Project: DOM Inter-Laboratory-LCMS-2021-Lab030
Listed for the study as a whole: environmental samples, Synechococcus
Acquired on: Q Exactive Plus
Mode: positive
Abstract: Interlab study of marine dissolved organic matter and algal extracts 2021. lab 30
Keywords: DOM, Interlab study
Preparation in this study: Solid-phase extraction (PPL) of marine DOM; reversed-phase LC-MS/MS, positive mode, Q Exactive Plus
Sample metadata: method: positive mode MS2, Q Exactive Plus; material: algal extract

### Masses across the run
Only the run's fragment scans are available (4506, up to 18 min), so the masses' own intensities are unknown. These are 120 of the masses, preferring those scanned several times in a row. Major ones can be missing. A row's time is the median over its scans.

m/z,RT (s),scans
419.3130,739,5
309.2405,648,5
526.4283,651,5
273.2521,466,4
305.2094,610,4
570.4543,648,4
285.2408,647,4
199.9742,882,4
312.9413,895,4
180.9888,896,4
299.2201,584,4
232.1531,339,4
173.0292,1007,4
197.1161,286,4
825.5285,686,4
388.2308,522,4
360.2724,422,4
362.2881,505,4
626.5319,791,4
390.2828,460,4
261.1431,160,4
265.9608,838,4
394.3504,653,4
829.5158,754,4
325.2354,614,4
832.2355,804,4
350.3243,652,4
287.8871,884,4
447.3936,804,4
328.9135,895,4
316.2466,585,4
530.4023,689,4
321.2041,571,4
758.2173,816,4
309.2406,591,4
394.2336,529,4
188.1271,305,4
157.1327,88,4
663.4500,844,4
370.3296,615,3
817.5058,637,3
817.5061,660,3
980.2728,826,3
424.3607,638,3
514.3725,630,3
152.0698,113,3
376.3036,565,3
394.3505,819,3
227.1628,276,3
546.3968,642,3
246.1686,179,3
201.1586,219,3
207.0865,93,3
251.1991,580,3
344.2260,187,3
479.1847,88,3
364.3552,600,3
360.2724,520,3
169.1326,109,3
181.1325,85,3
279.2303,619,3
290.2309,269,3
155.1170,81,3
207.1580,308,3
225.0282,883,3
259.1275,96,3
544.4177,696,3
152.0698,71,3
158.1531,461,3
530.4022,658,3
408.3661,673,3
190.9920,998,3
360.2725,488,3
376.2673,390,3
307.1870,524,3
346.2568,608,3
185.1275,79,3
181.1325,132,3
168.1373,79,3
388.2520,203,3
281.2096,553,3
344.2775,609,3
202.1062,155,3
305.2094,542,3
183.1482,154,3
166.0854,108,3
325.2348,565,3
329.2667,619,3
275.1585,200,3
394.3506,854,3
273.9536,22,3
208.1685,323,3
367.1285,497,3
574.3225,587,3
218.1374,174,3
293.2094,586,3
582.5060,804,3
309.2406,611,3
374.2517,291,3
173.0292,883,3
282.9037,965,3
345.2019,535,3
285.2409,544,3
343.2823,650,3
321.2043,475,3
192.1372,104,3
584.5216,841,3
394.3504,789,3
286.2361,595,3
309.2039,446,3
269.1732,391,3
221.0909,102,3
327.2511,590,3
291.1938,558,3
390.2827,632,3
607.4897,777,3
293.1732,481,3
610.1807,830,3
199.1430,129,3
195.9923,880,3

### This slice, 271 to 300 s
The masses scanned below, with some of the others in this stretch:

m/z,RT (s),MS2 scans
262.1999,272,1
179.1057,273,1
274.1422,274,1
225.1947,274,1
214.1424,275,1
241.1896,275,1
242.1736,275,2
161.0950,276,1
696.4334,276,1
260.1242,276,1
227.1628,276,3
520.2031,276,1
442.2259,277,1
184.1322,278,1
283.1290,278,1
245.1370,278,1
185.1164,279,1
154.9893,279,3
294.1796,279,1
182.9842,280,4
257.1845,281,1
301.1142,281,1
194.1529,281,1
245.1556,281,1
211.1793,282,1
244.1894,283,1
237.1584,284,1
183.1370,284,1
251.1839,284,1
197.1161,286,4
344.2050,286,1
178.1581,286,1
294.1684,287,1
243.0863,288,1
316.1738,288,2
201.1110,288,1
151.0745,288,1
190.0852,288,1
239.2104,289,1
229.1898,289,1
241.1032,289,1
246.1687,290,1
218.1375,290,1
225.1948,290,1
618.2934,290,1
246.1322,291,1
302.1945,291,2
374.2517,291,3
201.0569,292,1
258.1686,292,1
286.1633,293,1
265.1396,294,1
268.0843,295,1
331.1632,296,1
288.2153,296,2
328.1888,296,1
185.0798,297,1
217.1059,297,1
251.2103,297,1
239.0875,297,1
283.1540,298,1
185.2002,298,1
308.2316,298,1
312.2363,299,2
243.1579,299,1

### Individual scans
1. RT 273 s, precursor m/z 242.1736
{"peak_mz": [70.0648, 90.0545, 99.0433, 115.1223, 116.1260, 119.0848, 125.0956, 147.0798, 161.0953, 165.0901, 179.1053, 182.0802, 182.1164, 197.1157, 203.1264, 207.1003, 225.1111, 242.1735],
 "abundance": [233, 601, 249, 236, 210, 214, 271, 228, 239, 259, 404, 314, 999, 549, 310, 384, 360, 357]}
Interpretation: Likely formula C13H23NO3 ([M+H]+, ion C13H24NO3+).
Assigned peaks: 242.1735: C13H24NO3+ precursor; 197.1157: C11H17O3+ (loss of C2H7N); 182.1164: C10H16NO2+ (loss of C3H8O); 179.1053: C11H15O2+; 165.0901: C10H13O2+; 161.0953: C11H13O+; 147.0798: C10H11O+; 125.0956: C8H13O+; 119.0848: C9H11+; 99.0433: C5H7O2+; 90.0545: C3H8NO2+; 70.0648: C4H8N+

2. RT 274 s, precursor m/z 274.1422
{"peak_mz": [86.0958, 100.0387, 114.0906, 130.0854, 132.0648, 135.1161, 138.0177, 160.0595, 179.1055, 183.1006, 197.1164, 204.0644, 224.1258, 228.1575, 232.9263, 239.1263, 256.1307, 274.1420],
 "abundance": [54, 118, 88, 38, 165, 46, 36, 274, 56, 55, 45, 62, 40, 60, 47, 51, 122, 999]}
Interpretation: Tentative composition C16H20NO3+.
Assigned peaks: 274.1420: C16H20NO3+ precursor; 256.1307: C16H18NO2+ (loss of H2O); 224.1258: C12H18NO3+ (loss of C4H2); 204.0644: C11H10NO3+ (loss of C5H10); 197.1164: C11H17O3+ (loss of C5H3N); 183.1006: C10H15O3+ (loss of C6H5N); 179.1055: C11H15O2+ (loss of C5H5NO); 138.0177: C6H4NO3+; 135.1161: C10H15+; 132.0648: C5H10NO3+; 130.0854: C6H12NO2+; 114.0906: C6H12NO+; 100.0387: C4H6NO2+; 86.0958: C5H12N+

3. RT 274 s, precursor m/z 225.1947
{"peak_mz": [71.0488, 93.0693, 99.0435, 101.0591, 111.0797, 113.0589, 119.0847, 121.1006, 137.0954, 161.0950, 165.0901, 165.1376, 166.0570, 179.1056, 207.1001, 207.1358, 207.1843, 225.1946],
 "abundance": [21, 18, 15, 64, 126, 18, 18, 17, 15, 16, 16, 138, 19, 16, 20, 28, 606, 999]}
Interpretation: Likely formula C13H24N2O ([M+H]+, ion C13H25N2O+).
Assigned peaks: 225.1946: C13H25N2O+ precursor; 207.1843: C13H23N2+ (loss of H2O); 165.1376: C10H17N2+ (loss of C3H8O); 111.0797: C7H11O+

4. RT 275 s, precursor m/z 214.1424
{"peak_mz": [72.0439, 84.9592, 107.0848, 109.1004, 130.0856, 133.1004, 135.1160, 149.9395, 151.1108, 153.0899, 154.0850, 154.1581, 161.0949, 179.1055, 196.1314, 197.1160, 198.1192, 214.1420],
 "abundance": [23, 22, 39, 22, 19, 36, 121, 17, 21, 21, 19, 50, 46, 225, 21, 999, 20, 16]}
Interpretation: Likely Loliolide, CC1(C)CC(O)CC2(C)OC(=O)C=C12 (C11H16O3, [M+NH4]+).
Assigned peaks: 214.1420: C11H20NO3+ precursor; 197.1160: C11H17O3+ (loss of NH3); 179.1055: C11H15O2+ (loss of H2O + NH3); 161.0949: C11H13O+ (loss of 2 H2O + NH3); 135.1160: C10H15+ (loss of CH5NO3)
Structure candidates for C11H16O3 [M+NH4]+, most likely first: Loliolide, CC1(C)CC(O)CC2(C)OC(=O)C=C12 0.75; 8-hydroxy-5,5-dimethyl-4-oxatricyclo[5.2.1.02,6]decan-3-one, CC1(C)OC(=O)C2C3CC(O)C(C3)C21 0.07; not listed 0.18

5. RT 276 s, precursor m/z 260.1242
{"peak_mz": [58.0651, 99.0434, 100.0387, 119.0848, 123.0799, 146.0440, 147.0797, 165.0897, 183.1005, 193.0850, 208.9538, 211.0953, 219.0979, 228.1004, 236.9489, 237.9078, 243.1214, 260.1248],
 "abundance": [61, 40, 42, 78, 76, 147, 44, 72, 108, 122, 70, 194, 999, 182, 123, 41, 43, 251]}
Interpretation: Fragments with one fitting formula: 146.0440 C5H8NO4+, 123.0799 C8H11O+, 119.0848 C9H11+, 58.0651 C3H8N+.

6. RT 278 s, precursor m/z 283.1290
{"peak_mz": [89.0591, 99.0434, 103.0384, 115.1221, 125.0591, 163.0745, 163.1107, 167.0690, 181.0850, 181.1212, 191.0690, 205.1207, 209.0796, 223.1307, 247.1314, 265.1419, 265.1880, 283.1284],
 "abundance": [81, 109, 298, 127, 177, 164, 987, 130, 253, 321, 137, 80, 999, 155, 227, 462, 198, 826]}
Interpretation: Fragments with one fitting formula: 163.1107 C11H15O+, 125.0591 C7H9O2+, 115.1221 C6H15N2+, 103.0384 C4H7O3+, 99.0434 C5H7O2+, 89.0591 C4H9O2+.

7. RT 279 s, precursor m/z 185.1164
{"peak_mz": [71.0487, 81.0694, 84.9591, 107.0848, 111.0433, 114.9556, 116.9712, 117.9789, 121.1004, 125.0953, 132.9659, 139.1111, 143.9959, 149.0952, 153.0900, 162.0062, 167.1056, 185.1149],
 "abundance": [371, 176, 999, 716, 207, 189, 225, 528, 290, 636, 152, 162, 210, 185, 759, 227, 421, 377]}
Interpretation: Likely formula C10H16O3 ([M+H]+, ion C10H17O3+).
Assigned peaks: 185.1149: C10H17O3+ precursor; 167.1056: C10H15O2+ (loss of H2O); 153.0900: C9H13O2+ (loss of CH4O); 149.0952: C10H13O+ (loss of 2 H2O); 139.1111: C9H15O+ (loss of CH2O2); 125.0953: C8H13O+ (loss of C2H4O2); 121.1004: C9H13+ (loss of CH2O2 + H2O); 111.0433: C6H7O2+ (loss of C4H10O); 107.0848: C8H11+ (loss of C2H6O3); 81.0694: C6H9+; 71.0487: C4H7O+

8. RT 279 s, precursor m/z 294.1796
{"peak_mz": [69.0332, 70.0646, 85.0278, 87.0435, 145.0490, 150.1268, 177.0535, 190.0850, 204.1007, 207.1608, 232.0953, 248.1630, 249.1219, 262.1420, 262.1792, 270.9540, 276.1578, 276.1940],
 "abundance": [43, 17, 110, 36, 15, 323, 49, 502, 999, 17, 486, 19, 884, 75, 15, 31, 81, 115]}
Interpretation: Tentative composition C15H24N3O3+.
Assigned peaks: 249.1219: C13H17N2O3+ (loss of C2H7N); 204.1007: C12H14NO2+ (loss of C3H10N2O); 190.0850: C11H12NO2+; 177.0535: C10H9O3+; 150.1268: C10H16N+; 85.0278: C4H5O2+; 69.0332: C4H5O+

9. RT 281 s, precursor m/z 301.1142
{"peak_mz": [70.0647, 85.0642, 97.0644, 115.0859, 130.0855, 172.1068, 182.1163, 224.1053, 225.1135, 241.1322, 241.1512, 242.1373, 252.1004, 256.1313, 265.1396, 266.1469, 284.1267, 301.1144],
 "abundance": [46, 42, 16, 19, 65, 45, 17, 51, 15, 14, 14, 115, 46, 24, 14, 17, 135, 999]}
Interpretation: Tentative composition C14H18N2NaO4+. Another ion of the same compound would help confirm this.

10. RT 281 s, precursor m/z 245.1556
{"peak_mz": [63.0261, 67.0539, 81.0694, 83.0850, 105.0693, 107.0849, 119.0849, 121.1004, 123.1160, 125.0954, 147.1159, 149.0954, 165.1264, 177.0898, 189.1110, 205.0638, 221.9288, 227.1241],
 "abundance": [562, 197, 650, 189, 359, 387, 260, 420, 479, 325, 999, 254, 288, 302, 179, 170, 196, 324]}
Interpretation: Fragments with one fitting formula: 125.0954 C8H13O+, 123.1160 C9H15+, 83.0850 C6H11+, 81.0694 C6H9+, 67.0539 C5H7+.

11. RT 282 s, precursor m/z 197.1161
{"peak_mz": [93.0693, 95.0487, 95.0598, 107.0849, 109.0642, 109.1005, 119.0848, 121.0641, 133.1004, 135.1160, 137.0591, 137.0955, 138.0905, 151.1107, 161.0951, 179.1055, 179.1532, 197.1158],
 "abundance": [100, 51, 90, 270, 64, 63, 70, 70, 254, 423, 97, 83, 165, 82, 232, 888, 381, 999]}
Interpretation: Likely Loliolide, CC1(C)CC(O)CC2(C)OC(=O)C=C12 (C11H16O3, [M+H]+). Class: Benzofurans.
Assigned peaks: 197.1158: C11H17O3+ precursor; 179.1055: C11H15O2+ (loss of H2O); 161.0951: C11H13O+ (loss of 2 H2O); 151.1107: C10H15O+ (loss of CH2O2); 137.0955: C9H13O+ (loss of C2H4O2); 137.0591: C8H9O2+ (loss of C3H8O); 135.1160: C10H15+ (loss of CH2O3); 133.1004: C10H13+ (loss of CH2O2 + H2O); 121.0641: C8H9O+ (loss of C3H8O2); 119.0848: C9H11+ (loss of C2H6O3); 109.1005: C8H13+ (loss of C3H4O3); 109.0642: C7H9O+ (loss of C4H8O2); 107.0849: C8H11+ (loss of C3H6O3); 95.0487: C6H7O+; 93.0693: C7H9+
Structure candidates for C11H16O3 [M+H]+, most likely first: Loliolide, CC1(C)CC(O)CC2(C)OC(=O)C=C12 0.82; not listed 0.18

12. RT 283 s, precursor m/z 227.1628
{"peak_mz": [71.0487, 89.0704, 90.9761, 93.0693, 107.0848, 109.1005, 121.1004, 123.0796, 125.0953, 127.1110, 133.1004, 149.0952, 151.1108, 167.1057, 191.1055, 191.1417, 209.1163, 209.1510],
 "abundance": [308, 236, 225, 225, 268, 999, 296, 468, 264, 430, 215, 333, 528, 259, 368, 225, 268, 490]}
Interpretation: Likely formula C13H22O3 ([M+H]+, ion C13H23O3+).
Assigned peaks: 191.1417: C13H19O+ (loss of 2 H2O); 167.1057: C10H15O2+ (loss of C3H8O); 151.1108: C10H15O+ (loss of C3H8O2); 149.0952: C10H13O+; 133.1004: C10H13+; 127.1110: C8H15O+; 125.0953: C8H13O+; 123.0796: C8H11O+; 121.1004: C9H13+; 109.1005: C8H13+; 107.0848: C8H11+; 93.0693: C7H9+; 71.0487: C4H7O+
Structure candidates for C13H22O3 [M+H]+, most likely first: 6,6-dimethyl-2,5,10-undecanetrione, CC(=O)CCCC(C)(C)C(=O)CCC(C)=O 0.19; not listed 0.81

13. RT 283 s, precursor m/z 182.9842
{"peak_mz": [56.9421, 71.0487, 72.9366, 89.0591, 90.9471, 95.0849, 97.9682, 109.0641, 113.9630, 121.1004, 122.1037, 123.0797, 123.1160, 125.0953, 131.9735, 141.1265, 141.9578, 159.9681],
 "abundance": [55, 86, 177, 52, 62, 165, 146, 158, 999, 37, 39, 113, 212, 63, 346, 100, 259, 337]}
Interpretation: Likely inorganic or metal-containing ion.

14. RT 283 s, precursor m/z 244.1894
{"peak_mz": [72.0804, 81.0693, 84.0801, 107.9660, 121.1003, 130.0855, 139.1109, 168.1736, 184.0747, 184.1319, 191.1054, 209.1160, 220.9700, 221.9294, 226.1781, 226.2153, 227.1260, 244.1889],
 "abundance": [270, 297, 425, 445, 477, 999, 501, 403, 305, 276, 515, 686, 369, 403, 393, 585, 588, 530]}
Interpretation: Neutral losses: H2O to 226.1781. Fragments with one fitting formula: 168.1736 C11H22N+, 139.1109 C9H15O+, 130.0855 C6H12NO2+, 84.0801 C5H10N+, 81.0693 C6H9+, 72.0804 C4H10N+. Commonly read as 84.0801 (lysine or pipecolate immonium), though other structures fit.

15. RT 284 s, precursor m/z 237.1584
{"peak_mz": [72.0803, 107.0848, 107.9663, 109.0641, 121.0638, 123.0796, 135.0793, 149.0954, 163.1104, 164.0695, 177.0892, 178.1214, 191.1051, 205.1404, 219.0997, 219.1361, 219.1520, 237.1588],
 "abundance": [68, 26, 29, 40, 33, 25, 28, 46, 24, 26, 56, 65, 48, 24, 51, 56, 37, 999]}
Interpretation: Tentative composition C13H21N2O2+.
Assigned peaks: 237.1588: C13H21N2O2+ precursor; 191.1051: C12H15O2+ (loss of CH6N2); 178.1214: C11H16NO+ (loss of C2H5NO); 177.0892: C11H13O2+ (loss of C2H8N2); 164.0695: C9H10NO2+ (loss of C4H11N); 163.1104: C11H15O+ (loss of C2H6N2O); 149.0954: C10H13O+ (loss of C3H8N2O); 135.0793: C9H11O+; 123.0796: C8H11O+; 121.0638: C8H9O+; 109.0641: C7H9O+; 107.0848: C8H11+; 72.0803: C4H10N+

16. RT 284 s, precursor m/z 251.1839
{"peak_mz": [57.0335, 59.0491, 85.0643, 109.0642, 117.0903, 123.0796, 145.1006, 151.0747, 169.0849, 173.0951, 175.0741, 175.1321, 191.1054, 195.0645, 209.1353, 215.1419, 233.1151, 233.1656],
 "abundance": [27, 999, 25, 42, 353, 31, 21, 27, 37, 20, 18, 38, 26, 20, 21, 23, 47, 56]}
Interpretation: [M+H]+ of C12H26O5; best candidate, uncertain: Tetrapropylene glycol, CC(O)COC(C)COC(C)COC(C)CO. Class: Organooxygen compounds.
Assigned peaks: 117.0903: C6H13O2+; 109.0642: C7H9O+; 59.0491: C3H7O+
Structure candidates for C12H26O5 [M+H]+, most likely first: Tetrapropylene glycol, CC(O)COC(C)COC(C)COC(C)CO 0.50; CC(O)COCC(C)OC(C)COCC(C)O 0.07; 1-[2-[2-(2-hydroxypropoxy)propoxy]propoxy]propan-2-ol, CC(O)COCC(C)OCC(C)OCC(C)O 0.06; 3-[3-[3-(3-hydroxypropoxy)propoxy]propoxy]propan-1-ol, OCCCOCCCOCCCOCCCO 0.04; not listed 0.33

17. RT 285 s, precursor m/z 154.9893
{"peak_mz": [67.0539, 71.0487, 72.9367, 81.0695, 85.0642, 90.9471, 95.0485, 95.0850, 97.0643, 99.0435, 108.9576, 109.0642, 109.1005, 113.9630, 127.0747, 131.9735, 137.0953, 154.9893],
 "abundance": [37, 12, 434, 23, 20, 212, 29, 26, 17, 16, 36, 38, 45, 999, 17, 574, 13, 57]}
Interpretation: Likely inorganic or metal-containing ion.

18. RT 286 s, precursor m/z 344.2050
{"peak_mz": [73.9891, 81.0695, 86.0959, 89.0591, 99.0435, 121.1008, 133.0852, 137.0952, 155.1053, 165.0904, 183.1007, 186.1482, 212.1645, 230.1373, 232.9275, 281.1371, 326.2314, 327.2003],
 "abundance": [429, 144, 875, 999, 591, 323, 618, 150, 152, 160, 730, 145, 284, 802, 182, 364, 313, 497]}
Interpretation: Tentative composition C17H30NO6+.
Assigned peaks: 281.1371: C15H21O5+; 230.1373: C11H20NO4+; 186.1482: C10H20NO2+; 183.1007: C10H15O3+; 165.0904: C10H13O2+; 155.1053: C9H15O2+; 137.0952: C9H13O+; 133.0852: C6H13O3+; 121.1008: C9H13+; 99.0435: C5H7O2+; 89.0591: C4H9O2+; 86.0959: C5H12N+; 81.0695: C6H9+

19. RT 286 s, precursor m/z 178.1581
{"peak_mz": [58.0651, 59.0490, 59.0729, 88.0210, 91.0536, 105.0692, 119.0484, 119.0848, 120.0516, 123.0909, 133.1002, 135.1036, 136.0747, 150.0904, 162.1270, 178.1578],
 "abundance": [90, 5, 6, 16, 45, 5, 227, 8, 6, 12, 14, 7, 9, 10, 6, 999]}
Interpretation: Tentative composition C12H20N+.

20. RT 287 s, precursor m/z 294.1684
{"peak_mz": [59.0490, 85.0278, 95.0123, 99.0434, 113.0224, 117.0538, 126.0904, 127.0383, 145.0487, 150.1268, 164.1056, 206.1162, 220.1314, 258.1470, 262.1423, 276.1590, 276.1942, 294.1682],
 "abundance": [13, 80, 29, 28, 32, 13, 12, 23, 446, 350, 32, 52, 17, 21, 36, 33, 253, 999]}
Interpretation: Tentative composition C16H24NO4+.
Assigned peaks: 294.1682: C16H24NO4+ precursor; 262.1423: C15H20NO3+ (loss of CH4O); 258.1470: C16H20NO2+ (loss of 2 H2O); 206.1162: C12H16NO2+ (loss of C4H8O2); 164.1056: C10H14NO+; 150.1268: C10H16N+; 145.0487: C6H9O4+; 127.0383: C6H7O3+; 113.0224: C5H5O3+; 99.0434: C5H7O2+; 95.0123: C5H3O2+; 85.0278: C4H5O2+

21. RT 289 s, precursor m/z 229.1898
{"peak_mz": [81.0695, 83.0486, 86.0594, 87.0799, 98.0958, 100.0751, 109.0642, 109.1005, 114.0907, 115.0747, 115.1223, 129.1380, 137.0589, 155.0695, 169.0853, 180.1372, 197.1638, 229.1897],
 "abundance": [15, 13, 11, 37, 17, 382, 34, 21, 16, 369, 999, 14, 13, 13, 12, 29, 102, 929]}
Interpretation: Likely formula C12H24N2O2 ([M+H]+, ion C12H25N2O2+).
Assigned peaks: 229.1897: C12H25N2O2+ precursor; 197.1638: C11H21N2O+ (loss of CH4O); 115.1223: C6H15N2+; 115.0747: C6H11O2+; 100.0751: C5H10NO+

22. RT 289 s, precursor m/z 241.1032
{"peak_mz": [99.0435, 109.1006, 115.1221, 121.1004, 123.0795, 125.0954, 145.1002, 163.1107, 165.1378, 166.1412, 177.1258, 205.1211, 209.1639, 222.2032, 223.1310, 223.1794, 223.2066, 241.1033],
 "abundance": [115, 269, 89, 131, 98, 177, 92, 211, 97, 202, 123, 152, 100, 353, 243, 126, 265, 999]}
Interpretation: Tentative composition C10H18NaO5+. Another ion of the same compound would help confirm this.

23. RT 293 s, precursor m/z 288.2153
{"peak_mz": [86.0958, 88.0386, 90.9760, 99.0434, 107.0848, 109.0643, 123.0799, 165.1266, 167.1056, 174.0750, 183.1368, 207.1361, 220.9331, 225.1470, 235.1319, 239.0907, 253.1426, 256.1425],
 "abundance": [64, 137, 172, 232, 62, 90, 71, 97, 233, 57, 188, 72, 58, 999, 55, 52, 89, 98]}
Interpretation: Likely formula C15H26O4 ([M+NH4]+, ion C15H30NO4+).
Assigned peaks: 225.1470: C13H21O3+; 207.1361: C13H19O2+; 183.1368: C11H19O2+; 174.0750: C7H12NO4+; 123.0799: C8H11O+; 109.0643: C7H9O+; 107.0848: C8H11+; 99.0434: C5H7O2+

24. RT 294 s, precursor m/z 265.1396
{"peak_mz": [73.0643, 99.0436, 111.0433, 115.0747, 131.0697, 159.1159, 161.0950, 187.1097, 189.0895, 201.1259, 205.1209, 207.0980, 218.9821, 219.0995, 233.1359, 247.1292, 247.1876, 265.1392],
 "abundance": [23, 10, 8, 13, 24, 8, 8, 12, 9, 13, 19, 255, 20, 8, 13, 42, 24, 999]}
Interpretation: Likely formula C13H22O4 ([M+Na]+, ion C13H22NaO4+).
Assigned peaks: 265.1392: C13H22NaO4+ precursor; 247.1292: C13H20NaO3+ (loss of H2O); 207.0980: C10H16NaO3+ (loss of C3H6O); 205.1209: C13H17O2+; 187.1097: C13H15O+; 131.0697: C6H11O3+; 115.0747: C6H11O2+; 99.0436: C5H7O2+; 73.0643: C4H9O+

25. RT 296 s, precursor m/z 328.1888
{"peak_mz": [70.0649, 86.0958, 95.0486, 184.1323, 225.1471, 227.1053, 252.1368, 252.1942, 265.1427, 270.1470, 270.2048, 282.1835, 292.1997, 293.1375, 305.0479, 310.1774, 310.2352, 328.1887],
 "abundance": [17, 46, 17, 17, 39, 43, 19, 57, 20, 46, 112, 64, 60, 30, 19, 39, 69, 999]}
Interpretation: Tentative composition C20H26NO3+.
Assigned peaks: 328.1887: C20H26NO3+ precursor; 310.1774: C20H24NO2+ (loss of H2O); 282.1835: C19H24NO+ (loss of CH2O2); 270.1470: C17H20NO2+ (loss of C3H6O); 252.1368: C17H18NO+ (loss of C3H8O2); 227.1053: C15H15O2+; 225.1471: C13H21O3+; 184.1323: C10H18NO2+; 95.0486: C6H7O+; 86.0958: C5H12N+; 70.0649: C4H8N+

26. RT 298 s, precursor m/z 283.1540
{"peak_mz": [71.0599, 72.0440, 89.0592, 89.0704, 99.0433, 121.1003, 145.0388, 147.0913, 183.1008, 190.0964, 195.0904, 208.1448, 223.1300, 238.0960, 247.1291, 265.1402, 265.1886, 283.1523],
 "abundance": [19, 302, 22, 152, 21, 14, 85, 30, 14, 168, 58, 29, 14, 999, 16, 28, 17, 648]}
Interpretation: Likely formula C16H18N4O ([M+H]+, ion C16H19N4O+). Class: Benzene and substituted derivatives.
Assigned peaks: 283.1523: C16H19N4O+ precursor; 238.0960: C14H12N3O+ (loss of C2H7N); 195.0904: C13H11N2+ (loss of C3H8N2O); 190.0964: C10H12N3O+ (loss of C6H7N); 145.0388: C8H5N2O+; 89.0704: C3H9N2O+; 72.0440: C3H6NO+
Structure candidates for C16H18N4O [M+H]+, most likely first: CN(C)C(=O)NC(=Nc1ccccc1)Nc1ccccc1 (in silico) 0.19; not listed 0.81

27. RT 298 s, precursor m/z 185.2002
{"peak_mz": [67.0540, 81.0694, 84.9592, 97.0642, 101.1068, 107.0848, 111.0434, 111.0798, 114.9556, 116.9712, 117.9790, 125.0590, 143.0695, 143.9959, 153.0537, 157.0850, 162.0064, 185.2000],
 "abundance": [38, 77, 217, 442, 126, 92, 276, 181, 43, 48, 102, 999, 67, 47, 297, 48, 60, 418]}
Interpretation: Fragments with one fitting formula: 101.1068 C5H13N2+.

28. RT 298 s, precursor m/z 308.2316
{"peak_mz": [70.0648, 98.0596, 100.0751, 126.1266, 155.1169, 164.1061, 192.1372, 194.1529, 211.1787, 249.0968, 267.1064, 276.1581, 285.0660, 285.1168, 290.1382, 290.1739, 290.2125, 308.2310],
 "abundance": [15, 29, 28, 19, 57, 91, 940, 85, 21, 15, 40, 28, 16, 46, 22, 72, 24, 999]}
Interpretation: Fragments with one fitting formula: 164.1061 C10H14NO+, 155.1169 C8H15N2O+. Formula candidates: C17H30N3O2+, score 0.44.

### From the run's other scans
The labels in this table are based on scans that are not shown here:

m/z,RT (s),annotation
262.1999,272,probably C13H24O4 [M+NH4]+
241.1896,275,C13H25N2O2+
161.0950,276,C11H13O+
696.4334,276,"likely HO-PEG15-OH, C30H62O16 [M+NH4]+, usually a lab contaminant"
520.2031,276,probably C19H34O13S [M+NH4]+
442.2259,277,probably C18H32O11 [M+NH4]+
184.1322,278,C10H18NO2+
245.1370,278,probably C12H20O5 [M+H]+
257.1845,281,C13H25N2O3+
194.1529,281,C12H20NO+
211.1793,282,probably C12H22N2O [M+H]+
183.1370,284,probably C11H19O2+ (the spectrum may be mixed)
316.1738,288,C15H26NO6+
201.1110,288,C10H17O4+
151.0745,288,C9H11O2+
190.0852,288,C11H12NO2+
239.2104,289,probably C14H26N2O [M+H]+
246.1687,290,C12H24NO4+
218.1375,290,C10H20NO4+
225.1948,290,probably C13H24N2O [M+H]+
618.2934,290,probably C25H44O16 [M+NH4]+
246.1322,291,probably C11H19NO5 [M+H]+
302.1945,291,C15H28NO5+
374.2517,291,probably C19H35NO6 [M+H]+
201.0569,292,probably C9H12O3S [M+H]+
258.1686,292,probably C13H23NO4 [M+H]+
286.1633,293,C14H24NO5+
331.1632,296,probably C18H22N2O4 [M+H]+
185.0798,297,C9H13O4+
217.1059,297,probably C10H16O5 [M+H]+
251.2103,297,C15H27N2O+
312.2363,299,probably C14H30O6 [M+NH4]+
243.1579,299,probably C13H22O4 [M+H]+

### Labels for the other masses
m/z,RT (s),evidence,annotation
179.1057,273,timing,probably [M+H-H2O]+ of the molecule that gives 214.1424 (likely Loliolide)
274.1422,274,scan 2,tentatively C16H20NO3+
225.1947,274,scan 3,probably C13H24N2O [M+H]+
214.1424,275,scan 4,"likely Loliolide, C11H16O3 [M+NH4]+"
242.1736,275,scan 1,probably C13H23NO3 [M+H]+
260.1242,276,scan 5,unassigned
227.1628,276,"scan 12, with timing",probably [M+H-H2O]+ of the molecule that gives 262.1999 (C13H24O4)
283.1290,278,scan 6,unassigned
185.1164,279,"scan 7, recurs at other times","probably C10H16O3 [M+H]+ (perhaps background, or a peak's tail)"
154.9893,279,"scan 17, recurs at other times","probably an inorganic or metal-containing ion (perhaps background, or a peak's tail)"
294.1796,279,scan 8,tentatively C15H24N3O3+
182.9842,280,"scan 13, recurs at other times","probably an inorganic or metal-containing ion (perhaps background, or a peak's tail)"
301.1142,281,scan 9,tentatively C14H18N2NaO4+
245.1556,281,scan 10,unassigned
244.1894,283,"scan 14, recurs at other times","unassigned (perhaps background, or a peak's tail)"
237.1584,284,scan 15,tentatively C13H21N2O2+
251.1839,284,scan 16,"tentatively Tetrapropylene glycol, C12H26O5 [M+H]+, usually a lab contaminant"
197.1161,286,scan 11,"likely Loliolide, C11H16O3 [M+H]+"
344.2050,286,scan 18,tentatively C17H30NO6+
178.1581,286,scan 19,tentatively C12H20N+
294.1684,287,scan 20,tentatively C16H24NO4+
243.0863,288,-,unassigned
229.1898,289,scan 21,probably C12H24N2O2 [M+H]+
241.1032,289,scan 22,tentatively C10H18NaO5+
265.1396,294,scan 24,probably C13H22O4 [M+Na]+
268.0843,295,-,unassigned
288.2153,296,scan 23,probably C15H26O4 [M+NH4]+
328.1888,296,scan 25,tentatively C20H26NO3+
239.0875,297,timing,probably [M+Na]+ of the molecule that gives 217.1059 (C10H16O5)
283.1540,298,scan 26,probably C16H18N4O [M+H]+
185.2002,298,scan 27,unassigned
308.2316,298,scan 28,unassigned

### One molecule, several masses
- At 272 s, 2 masses probably come from one molecule, C13H24O4: 262.1999 [M+NH4]+ and 227.1628 [M+H-H2O]+.
- At 275 s, 2 masses probably come from one molecule, likely Loliolide (C11H16O3): 214.1424 [M+NH4]+ and 179.1057 [M+H-H2O]+.
- At 297 s, 2 masses probably come from one molecule, C10H16O5: 217.1059 [M+H]+ and 239.0875 [M+Na]+.